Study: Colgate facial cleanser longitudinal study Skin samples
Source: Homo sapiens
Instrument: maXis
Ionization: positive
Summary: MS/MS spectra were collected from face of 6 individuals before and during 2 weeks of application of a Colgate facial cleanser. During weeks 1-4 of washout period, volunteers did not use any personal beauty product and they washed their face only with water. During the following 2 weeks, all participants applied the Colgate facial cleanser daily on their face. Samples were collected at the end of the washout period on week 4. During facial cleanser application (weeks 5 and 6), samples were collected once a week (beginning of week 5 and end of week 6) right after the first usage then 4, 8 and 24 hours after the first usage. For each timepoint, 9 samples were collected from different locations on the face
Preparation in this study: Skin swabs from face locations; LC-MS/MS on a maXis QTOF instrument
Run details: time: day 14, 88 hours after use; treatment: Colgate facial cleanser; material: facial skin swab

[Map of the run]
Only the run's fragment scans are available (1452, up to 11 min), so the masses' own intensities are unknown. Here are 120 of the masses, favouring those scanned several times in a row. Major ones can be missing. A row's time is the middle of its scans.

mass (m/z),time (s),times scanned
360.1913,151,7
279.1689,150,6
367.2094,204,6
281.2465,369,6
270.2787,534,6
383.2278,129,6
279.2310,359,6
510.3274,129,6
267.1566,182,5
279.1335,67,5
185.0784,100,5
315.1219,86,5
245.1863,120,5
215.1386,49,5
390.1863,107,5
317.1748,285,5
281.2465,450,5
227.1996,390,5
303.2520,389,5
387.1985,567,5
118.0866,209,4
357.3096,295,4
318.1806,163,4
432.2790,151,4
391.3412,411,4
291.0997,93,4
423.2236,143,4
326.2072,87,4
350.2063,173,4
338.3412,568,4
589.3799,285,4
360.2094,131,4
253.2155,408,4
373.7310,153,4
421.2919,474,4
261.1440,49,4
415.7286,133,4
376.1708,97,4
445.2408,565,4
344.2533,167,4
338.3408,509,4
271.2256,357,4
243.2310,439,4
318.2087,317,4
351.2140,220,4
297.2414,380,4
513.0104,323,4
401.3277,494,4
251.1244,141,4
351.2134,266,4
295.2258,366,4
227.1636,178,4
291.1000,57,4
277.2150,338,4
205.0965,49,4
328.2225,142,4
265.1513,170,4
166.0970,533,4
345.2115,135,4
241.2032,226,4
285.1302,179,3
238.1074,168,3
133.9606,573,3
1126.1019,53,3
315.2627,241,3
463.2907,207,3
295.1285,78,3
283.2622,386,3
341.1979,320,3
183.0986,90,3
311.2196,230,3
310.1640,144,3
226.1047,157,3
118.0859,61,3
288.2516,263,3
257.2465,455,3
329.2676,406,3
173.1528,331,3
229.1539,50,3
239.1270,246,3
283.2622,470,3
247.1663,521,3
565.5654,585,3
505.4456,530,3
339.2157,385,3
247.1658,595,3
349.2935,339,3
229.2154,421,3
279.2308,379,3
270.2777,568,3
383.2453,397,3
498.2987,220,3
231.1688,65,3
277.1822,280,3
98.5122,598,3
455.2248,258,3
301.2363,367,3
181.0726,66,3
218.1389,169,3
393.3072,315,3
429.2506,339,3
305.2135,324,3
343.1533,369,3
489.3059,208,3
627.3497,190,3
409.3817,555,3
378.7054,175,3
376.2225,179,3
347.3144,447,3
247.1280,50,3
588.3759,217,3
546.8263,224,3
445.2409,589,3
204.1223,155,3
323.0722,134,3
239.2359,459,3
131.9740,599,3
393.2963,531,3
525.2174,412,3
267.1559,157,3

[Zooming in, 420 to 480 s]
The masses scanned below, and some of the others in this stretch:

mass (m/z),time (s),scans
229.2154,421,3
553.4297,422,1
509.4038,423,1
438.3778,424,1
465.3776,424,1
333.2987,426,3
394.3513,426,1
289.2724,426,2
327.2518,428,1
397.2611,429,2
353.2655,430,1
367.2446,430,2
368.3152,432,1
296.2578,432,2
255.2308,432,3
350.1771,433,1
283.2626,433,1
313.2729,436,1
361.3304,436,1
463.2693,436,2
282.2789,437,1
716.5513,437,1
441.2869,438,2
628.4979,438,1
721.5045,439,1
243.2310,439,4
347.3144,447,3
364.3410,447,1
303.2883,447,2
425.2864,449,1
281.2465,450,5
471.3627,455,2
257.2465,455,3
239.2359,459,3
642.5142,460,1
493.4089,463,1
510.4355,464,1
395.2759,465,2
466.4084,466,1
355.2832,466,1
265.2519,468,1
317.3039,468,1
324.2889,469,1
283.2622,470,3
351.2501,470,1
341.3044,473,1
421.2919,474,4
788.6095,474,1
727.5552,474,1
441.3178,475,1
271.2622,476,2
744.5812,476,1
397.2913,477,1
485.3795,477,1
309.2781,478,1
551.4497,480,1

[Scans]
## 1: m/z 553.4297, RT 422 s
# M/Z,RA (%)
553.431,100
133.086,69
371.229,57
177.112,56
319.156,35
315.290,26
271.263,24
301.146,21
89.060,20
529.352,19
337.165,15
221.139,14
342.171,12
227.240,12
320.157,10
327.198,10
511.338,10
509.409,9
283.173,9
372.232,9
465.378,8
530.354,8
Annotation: Likely formula C29H60O9 ([M+H]+, ion C29H61O9+). (p = 0.91). Likely class: Organooxygen compounds.
Chance of each structure for C29H60O9 [M+H]+:
CCCCCCCCCCCCCOCCOCCOCCOCCOCCOCCOCCOCCO: 0.36
CC(C)CCCCCCCCCCOCCOCCOCCOCCOCCOCCOCCOCCO: 0.05
none of these: 0.59
Annotated peaks:
553.431 precursor
465.378 C25H53O7+ (C4H8O2 lost)
371.229 C16H35O9+ (C13H26 lost)
315.290 C19H39O3+
283.173 C12H27O7+
271.263 C17H35O2+
221.139 C10H21O5+
177.112 C8H17O4+
133.086 C6H13O3+
89.060 C4H9O2+

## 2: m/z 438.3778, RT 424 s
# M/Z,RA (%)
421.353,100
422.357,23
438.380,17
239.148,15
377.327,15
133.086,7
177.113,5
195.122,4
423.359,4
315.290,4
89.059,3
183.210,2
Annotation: Likely formula C23H48O6 ([M+NH4]+, ion C23H52NO6+). (p = 0.96). Likely class: Organooxygen compounds.
Chance of each structure for C23H48O6 [M+NH4]+:
2-[2-[2-[2-(2-tridecoxyethoxy)ethoxy]ethoxy]ethoxy]ethanol, CCCCCCCCCCCCCOCCOCCOCCOCCOCCO: 0.37
CCCCCCCCCCC(C)COCCOCCOCCOCCOCCO (in silico): 0.03
none of these: 0.60
Annotated peaks:
438.380 precursor
421.353 C23H49O6+ (NH3 lost)
377.327 C21H45O5+ (C2H7NO lost)
239.148 C10H23O6+ (C13H29N lost)
195.122 C8H19O5+

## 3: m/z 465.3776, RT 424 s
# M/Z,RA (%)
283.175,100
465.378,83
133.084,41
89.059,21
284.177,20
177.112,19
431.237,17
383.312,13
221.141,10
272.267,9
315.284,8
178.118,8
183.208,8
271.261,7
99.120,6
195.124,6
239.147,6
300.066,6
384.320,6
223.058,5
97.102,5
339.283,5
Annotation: Likely formula C25H52O7 ([M+H]+, ion C25H53O7+). (p = 0.94).
Chance of each structure for C25H52O7 [M+H]+:
CCCCCCCCCCCCCOCCOCCOCCOCCOCCOCCO: 0.34
CC(C)CCCCCCCCCCOCCOCCOCCOCCOCCOCCO: 0.13
none of these: 0.53
Annotated peaks:
465.378 precursor
383.312 C23H43O4+
283.175 C12H27O7+ (C13H26 lost)
271.261 C17H35O2+ (C8H18O5 lost)
239.147 C10H23O6+
195.124 C8H19O5+

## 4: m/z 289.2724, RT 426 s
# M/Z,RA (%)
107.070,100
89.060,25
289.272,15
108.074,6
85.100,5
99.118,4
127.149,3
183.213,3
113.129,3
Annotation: Likely formula C17H36O3 ([M+H]+, ion C17H37O3+). (p = 0.99).
Chance of each structure for C17H36O3 [M+H]+:
2-(2-tridecoxyethoxy)ethanol, CCCCCCCCCCCCCOCCOCCO: 0.39
2-[2-(11-methyldodecoxy)ethoxy]ethanol, CC(C)CCCCCCCCCCOCCOCCO: 0.04
none of these: 0.57
Annotated peaks:
289.272 precursor
107.070 C4H11O3+ (C13H26 lost)
85.100 C6H13+

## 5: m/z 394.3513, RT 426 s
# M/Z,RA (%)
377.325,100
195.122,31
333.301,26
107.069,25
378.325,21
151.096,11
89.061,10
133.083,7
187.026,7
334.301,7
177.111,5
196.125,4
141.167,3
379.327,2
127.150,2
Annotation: Likely formula C21H44O5 ([M+NH4]+, ion C21H48NO5+). (p = 0.96). Likely class: Organooxygen compounds.
Chance of each structure for C21H44O5 [M+NH4]+:
2-[2-[2-(2-tridecoxyethoxy)ethoxy]ethoxy]ethanol, CCCCCCCCCCCCCOCCOCCOCCOCCO: 0.24
2-[2-[2-[2-(11-methyldodecoxy)ethoxy]ethoxy]ethoxy]ethanol, CC(C)CCCCCCCCCCOCCOCCOCCOCCO: 0.10
CCCCCCCCCC(C)CCOCCOCCOCCOCCO (in silico): 0.03
none of these: 0.63
Annotated peaks:
377.325 C21H45O5+ (NH3 lost)
333.301 C19H41O4+ (C2H7NO lost)
195.122 C8H19O5+ (C13H29N lost)
151.096 C6H15O4+
107.069 C4H11O3+

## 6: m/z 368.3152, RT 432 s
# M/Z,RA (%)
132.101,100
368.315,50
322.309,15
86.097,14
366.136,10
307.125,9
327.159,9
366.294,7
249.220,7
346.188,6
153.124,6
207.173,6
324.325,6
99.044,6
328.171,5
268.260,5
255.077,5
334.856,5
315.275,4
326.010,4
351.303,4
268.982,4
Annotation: Likely formula C22H41NO3 ([M+H]+, ion C22H42NO3+). (p = 0.84). Likely class: Carboxylic acids and derivatives.
Annotated peaks:
368.315 precursor
324.325 C21H42NO+ (CO2 lost)
322.309 C21H40NO+ (CH2O2 lost)
249.220 C17H29O+ (C5H13NO2 lost)
207.173 C14H23O+ (C8H19NO2 lost)
132.101 C6H14NO2+
99.044 C5H7O2+
86.097 C5H12N+

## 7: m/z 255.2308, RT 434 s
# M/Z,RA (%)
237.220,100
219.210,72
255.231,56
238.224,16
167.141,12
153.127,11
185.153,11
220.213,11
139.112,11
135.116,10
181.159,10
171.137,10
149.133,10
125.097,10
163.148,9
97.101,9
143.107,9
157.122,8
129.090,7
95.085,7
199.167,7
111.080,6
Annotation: Composition C16H31O2+; not identified further. (p = 1.00).
Annotated peaks:
255.231 precursor
237.220 C16H29O+ (H2O lost)
219.210 C16H27+ (2 H2O lost)
185.153 C11H21O2+ (C5H10 lost)
181.159 C12H21O+ (C4H10O lost)
171.137 C10H19O2+ (C6H12 lost)
167.141 C11H19O+ (C5H12O lost)
157.122 C9H17O2+ (C7H14 lost)
153.127 C10H17O+ (C6H14O lost)
143.107 C8H15O2+ (C8H16 lost)
139.112 C9H15O+ (C7H16O lost)
135.116 C10H15+
129.090 C7H13O2+ (C9H18 lost)
111.080 C7H11O+ (C9H20O lost)
97.101 C7H13+ (C9H18O2 lost)
95.085 C7H11+ (C9H20O2 lost)

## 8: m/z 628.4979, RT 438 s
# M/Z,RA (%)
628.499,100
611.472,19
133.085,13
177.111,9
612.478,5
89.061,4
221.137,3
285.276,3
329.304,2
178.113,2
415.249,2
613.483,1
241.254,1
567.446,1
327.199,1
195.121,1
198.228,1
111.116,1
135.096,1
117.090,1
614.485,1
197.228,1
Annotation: Likely formula C32H66O10 ([M+NH4]+, ion C32H70NO10+). (p = 0.96). Likely class: Organooxygen compounds.
Chance of each structure for C32H66O10 [M+NH4]+:
CCCCCCCCCCCCCCOCCOCCOCCOCCOCCOCCOCCOCCOCCO: 0.47
none of these: 0.53
Annotated peaks:
628.499 precursor
611.472 C32H67O10+ (NH3 lost)
567.446 C30H63O9+ (C2H7NO lost)
329.304 C20H41O3+
327.199 C14H31O8+
285.276 C18H37O2+
241.254 C16H33O+
221.137 C10H21O5+
195.121 C8H19O5+
177.111 C8H17O4+
133.085 C6H13O3+
117.090 C6H13O2+
111.116 C8H15+
89.061 C4H9O2+

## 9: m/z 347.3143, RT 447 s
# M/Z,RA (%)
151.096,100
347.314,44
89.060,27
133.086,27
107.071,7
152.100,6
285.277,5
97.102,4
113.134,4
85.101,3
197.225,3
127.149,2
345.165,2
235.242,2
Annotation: Composition C20H43O4+; not identified further. (p = 1.00). Likely class: Organooxygen compounds.
Annotated peaks:
347.314 precursor
285.277 C18H37O2+ (C2H6O2 lost)
151.096 C6H15O4+ (C14H28 lost)
107.071 C4H11O3+

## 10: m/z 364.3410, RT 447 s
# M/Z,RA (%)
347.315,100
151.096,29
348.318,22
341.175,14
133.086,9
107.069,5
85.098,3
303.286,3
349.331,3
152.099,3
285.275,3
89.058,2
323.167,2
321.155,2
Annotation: Composition C20H46NO4+; not identified further. Another ion of the same compound would help confirm this. (p = 0.96).
Annotated peaks:
347.315 C20H43O4+ (NH3 lost)
151.096 C6H15O4+
107.069 C4H11O3+

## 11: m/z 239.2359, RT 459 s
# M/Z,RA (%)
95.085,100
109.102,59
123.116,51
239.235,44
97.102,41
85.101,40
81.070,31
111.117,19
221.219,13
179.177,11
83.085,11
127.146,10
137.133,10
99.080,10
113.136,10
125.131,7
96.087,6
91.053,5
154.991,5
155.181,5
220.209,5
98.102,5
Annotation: Composition C16H31O+; not identified further. (p = 1.00). Likely class: Fatty Acyls.
Annotated peaks:
239.235 precursor
137.133 C10H17+ (C6H14O lost)
123.116 C9H15+ (C7H16O lost)
111.117 C8H15+ (C8H16O lost)
109.102 C8H13+ (C8H18O lost)
99.080 C6H11O+ (C10H20 lost)
97.102 C7H13+ (C9H18O lost)
95.085 C7H11+ (C9H20O lost)
85.101 C6H13+ (C10H18O lost)
83.085 C6H11+ (C10H20O lost)
81.070 C6H9+ (C10H22O lost)

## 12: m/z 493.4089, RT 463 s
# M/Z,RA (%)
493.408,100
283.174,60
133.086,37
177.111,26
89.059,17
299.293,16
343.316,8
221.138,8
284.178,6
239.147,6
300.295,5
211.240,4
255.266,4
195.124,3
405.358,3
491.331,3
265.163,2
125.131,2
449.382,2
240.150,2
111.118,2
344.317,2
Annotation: Likely formula C27H56O7 ([M+H]+, ion C27H57O7+). (p = 0.99). Likely class: Organooxygen compounds.
Chance of each structure for C27H56O7 [M+H]+:
CCCCCCCCCCCCCCCOCCOCCOCCOCCOCCOCCO: 0.45
CC(C)CCCC(C)CCCC(C)CCOCCOCCOCCOCCOCCOCCO: 0.04
none of these: 0.51
Annotated peaks:
493.408 precursor
405.358 C23H49O5+ (C4H8O2 lost)
299.293 C19H39O2+ (C8H18O5 lost)
283.174 C12H27O7+
255.266 C17H35O+
239.147 C10H23O6+
195.124 C8H19O5+

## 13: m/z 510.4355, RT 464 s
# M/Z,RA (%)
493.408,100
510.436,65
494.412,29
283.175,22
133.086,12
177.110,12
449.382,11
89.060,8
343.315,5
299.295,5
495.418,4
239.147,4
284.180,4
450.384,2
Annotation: Appears at about the same time as scan 12, and the two masses fit one molecule, C27H56O7, as [M+H]+ there and [M+NH4]+ here. [M+NH4]+ of C27H56O7; a weak lead is CCCCCCCCCCCCCCCOCCOCCOCCOCCOCCOCCO or something close to it. (p = 0.63). Likely class: Organooxygen compounds.
Annotated peaks:
510.436 precursor
493.408 C27H57O7+ (NH3 lost)
449.382 C25H53O6+ (C2H7NO lost)
283.175 C12H27O7+
239.147 C10H23O6+

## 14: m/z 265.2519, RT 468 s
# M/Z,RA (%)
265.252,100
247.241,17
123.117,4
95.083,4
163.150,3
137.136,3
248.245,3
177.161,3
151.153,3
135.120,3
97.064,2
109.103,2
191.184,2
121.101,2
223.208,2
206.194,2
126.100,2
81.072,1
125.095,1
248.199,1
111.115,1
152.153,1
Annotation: Composition C18H33O+; not identified further.

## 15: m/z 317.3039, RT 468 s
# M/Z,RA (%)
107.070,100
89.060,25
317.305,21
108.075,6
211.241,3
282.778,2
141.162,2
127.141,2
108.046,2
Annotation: Likely formula C19H40O3 ([M+H]+, ion C19H41O3+). (p = 0.98).
Chance of each structure for C19H40O3 [M+H]+:
2-(2-pentadecoxyethoxy)ethanol, CCCCCCCCCCCCCCCOCCOCCO: 0.50
2-[2-(3,7,11-trimethyldodecoxy)ethoxy]ethanol, CC(C)CCCC(C)CCCC(C)CCOCCOCCO: 0.04
none of these: 0.46
Annotated peaks:
317.305 precursor
107.070 C4H11O3+

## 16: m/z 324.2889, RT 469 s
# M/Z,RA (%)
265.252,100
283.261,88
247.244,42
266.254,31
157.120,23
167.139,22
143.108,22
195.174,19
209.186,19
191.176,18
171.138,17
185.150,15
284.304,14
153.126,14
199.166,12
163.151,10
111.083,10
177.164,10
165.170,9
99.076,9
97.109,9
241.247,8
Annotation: Composition C20H38NO2+; not identified further. This scan alone may not settle the call. (p = 0.97).
Annotated peaks:
283.261 C18H35O2+ (C2H3N lost)
265.252 C18H33O+ (C2H5NO lost)
247.244 C18H31+ (C2H7NO2 lost)
195.174 C13H23O+ (C7H15NO lost)
177.164 C13H21+ (C7H17NO2 lost)
171.138 C10H19O2+ (C10H19N lost)
153.126 C10H17O+ (C10H21NO lost)

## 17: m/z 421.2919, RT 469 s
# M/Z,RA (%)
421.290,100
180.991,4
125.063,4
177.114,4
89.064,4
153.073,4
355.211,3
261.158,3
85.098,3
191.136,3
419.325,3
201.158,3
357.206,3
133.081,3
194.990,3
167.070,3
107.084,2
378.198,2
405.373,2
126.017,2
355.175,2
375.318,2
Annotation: Tentative composition C23H42NaO5+. Another ion of the same compound would help confirm this.

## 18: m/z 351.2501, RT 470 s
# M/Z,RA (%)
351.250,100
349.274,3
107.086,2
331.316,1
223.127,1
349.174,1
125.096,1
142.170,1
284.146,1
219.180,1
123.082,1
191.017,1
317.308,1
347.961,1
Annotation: Composition C19H36NaO4+; not identified further. Another ion of the same compound would help confirm this.

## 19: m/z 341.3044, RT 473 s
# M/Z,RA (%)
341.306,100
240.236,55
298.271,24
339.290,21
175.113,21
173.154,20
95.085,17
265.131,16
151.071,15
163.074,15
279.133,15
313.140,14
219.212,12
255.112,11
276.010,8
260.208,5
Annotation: Tentative composition C21H41O3+. Another ion of the same compound would help confirm this.

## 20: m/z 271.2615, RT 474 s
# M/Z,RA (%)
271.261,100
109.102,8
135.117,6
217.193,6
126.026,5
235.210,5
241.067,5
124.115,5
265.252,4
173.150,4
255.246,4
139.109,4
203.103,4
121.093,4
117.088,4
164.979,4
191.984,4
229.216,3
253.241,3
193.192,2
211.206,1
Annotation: Composition C17H35O2+; not identified further. This scan alone may not settle the call.

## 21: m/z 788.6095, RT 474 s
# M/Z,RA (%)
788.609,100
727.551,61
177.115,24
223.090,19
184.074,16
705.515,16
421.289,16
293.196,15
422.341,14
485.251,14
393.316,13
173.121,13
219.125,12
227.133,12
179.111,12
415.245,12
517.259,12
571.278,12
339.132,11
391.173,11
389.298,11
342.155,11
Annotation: Tentative composition C40H86NO13+. This scan alone may not settle the call. (p = 0.73).
Annotated peaks:
788.609 precursor
727.551 C38H79O12+ (C2H7NO lost)
422.341 C29H44NO+
393.316 C28H41O+
342.155 C16H24NO7+
293.196 C14H29O6+

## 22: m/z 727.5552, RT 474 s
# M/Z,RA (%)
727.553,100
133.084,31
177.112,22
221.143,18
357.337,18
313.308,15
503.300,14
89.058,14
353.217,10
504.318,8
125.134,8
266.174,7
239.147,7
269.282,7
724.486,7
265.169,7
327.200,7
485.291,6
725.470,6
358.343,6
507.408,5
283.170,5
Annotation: Tentative composition C38H79O12+.

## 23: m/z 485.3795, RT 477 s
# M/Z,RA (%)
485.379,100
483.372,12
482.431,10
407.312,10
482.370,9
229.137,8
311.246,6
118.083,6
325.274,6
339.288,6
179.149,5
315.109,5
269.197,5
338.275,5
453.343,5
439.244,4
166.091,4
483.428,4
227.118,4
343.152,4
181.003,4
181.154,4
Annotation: Composition C26H54NaO6+; not identified further. Another ion of the same compound would help confirm this.

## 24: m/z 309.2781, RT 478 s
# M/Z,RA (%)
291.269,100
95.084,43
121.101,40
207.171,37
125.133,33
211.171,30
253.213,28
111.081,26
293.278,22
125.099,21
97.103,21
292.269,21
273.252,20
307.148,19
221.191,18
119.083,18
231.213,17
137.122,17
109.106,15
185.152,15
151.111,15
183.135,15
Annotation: Composition C20H37O2+; not identified further. Much of the strong signal is not assigned to this ion.

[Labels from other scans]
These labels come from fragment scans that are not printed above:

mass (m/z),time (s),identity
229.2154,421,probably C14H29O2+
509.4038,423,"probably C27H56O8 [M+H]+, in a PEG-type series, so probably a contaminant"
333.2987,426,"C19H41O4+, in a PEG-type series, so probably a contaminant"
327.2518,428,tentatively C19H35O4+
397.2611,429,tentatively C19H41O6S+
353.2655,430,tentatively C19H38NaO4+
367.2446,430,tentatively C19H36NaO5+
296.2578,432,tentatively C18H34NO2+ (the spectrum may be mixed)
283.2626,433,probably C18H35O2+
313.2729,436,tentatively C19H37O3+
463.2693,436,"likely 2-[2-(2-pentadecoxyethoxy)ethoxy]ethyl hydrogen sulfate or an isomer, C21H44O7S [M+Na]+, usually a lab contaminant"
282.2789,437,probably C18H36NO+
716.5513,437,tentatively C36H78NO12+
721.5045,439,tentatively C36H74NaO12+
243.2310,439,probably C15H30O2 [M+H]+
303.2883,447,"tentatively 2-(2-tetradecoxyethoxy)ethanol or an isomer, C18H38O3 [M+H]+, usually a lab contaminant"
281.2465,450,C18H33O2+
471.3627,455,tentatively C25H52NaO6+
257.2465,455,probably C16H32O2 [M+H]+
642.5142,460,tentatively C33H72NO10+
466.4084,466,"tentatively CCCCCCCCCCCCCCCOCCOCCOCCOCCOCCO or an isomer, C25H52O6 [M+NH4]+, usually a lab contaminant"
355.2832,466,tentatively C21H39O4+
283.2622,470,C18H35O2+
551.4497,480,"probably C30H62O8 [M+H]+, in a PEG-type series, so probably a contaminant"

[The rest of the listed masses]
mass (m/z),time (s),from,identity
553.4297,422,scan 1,"probably C29H60O9 [M+H]+, in a PEG-type series, so probably a contaminant"
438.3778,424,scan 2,probably C23H48O6 [M+NH4]+
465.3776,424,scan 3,"probably C25H52O7 [M+H]+, in a PEG-type series, so probably a contaminant"
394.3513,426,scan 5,probably C21H44O5 [M+NH4]+
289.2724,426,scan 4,"probably C17H36O3 [M+H]+, in a PEG-type series, so probably a contaminant"
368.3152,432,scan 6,probably C22H41NO3 [M+H]+
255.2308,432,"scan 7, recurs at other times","C16H31O2+ (perhaps background, or a peak's tail)"
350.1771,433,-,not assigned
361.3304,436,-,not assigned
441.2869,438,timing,"probably [M+H]+ of the molecule that gives 463.2693 (C21H44O7S), usually a lab contaminant"
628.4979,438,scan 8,probably C32H66O10 [M+NH4]+
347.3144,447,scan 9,C20H43O4+
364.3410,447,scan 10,probably C20H46NO4+
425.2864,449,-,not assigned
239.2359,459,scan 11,C16H31O+
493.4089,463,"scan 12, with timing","probably [M+H]+ of the molecule that gives 510.4355 (tentatively CCCCCCCCCCCCCCCOCCOCCOCCOCCOCCOCCO or an isomer), usually a lab contaminant"
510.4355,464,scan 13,"tentatively CCCCCCCCCCCCCCCOCCOCCOCCOCCOCCOCCO or an isomer, C27H56O7 [M+NH4]+, usually a lab contaminant"
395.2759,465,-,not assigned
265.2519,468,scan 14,probably C18H33O+
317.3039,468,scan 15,probably C19H40O3 [M+H]+
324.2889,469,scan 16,probably C20H38NO2+
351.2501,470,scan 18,probably C19H36NaO4+
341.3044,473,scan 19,tentatively C21H41O3+
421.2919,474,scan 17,tentatively C23H42NaO5+
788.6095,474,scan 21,tentatively C40H86NO13+
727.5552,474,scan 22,tentatively C38H79O12+
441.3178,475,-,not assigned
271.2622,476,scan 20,probably C17H35O2+
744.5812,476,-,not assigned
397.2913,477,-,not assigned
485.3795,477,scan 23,probably C26H54NaO6+
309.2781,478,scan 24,probably C20H37O2+ (the spectrum may be mixed)

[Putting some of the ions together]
- At 436 s, 2 masses probably come from one molecule, likely 2-[2-(2-pentadecoxyethoxy)ethoxy]ethyl hydrogen sulfate or an isomer (C21H44O7S), usually a lab contaminant: 463.2693 [M+Na]+ and 441.2869 [M+H]+.
- At 464 s, 2 masses probably come from one molecule, tentatively CCCCCCCCCCCCCCCOCCOCCOCCOCCOCCOCCO or an isomer (C27H56O7), usually a lab contaminant: 510.4355 [M+NH4]+ and 493.4089 [M+H]+.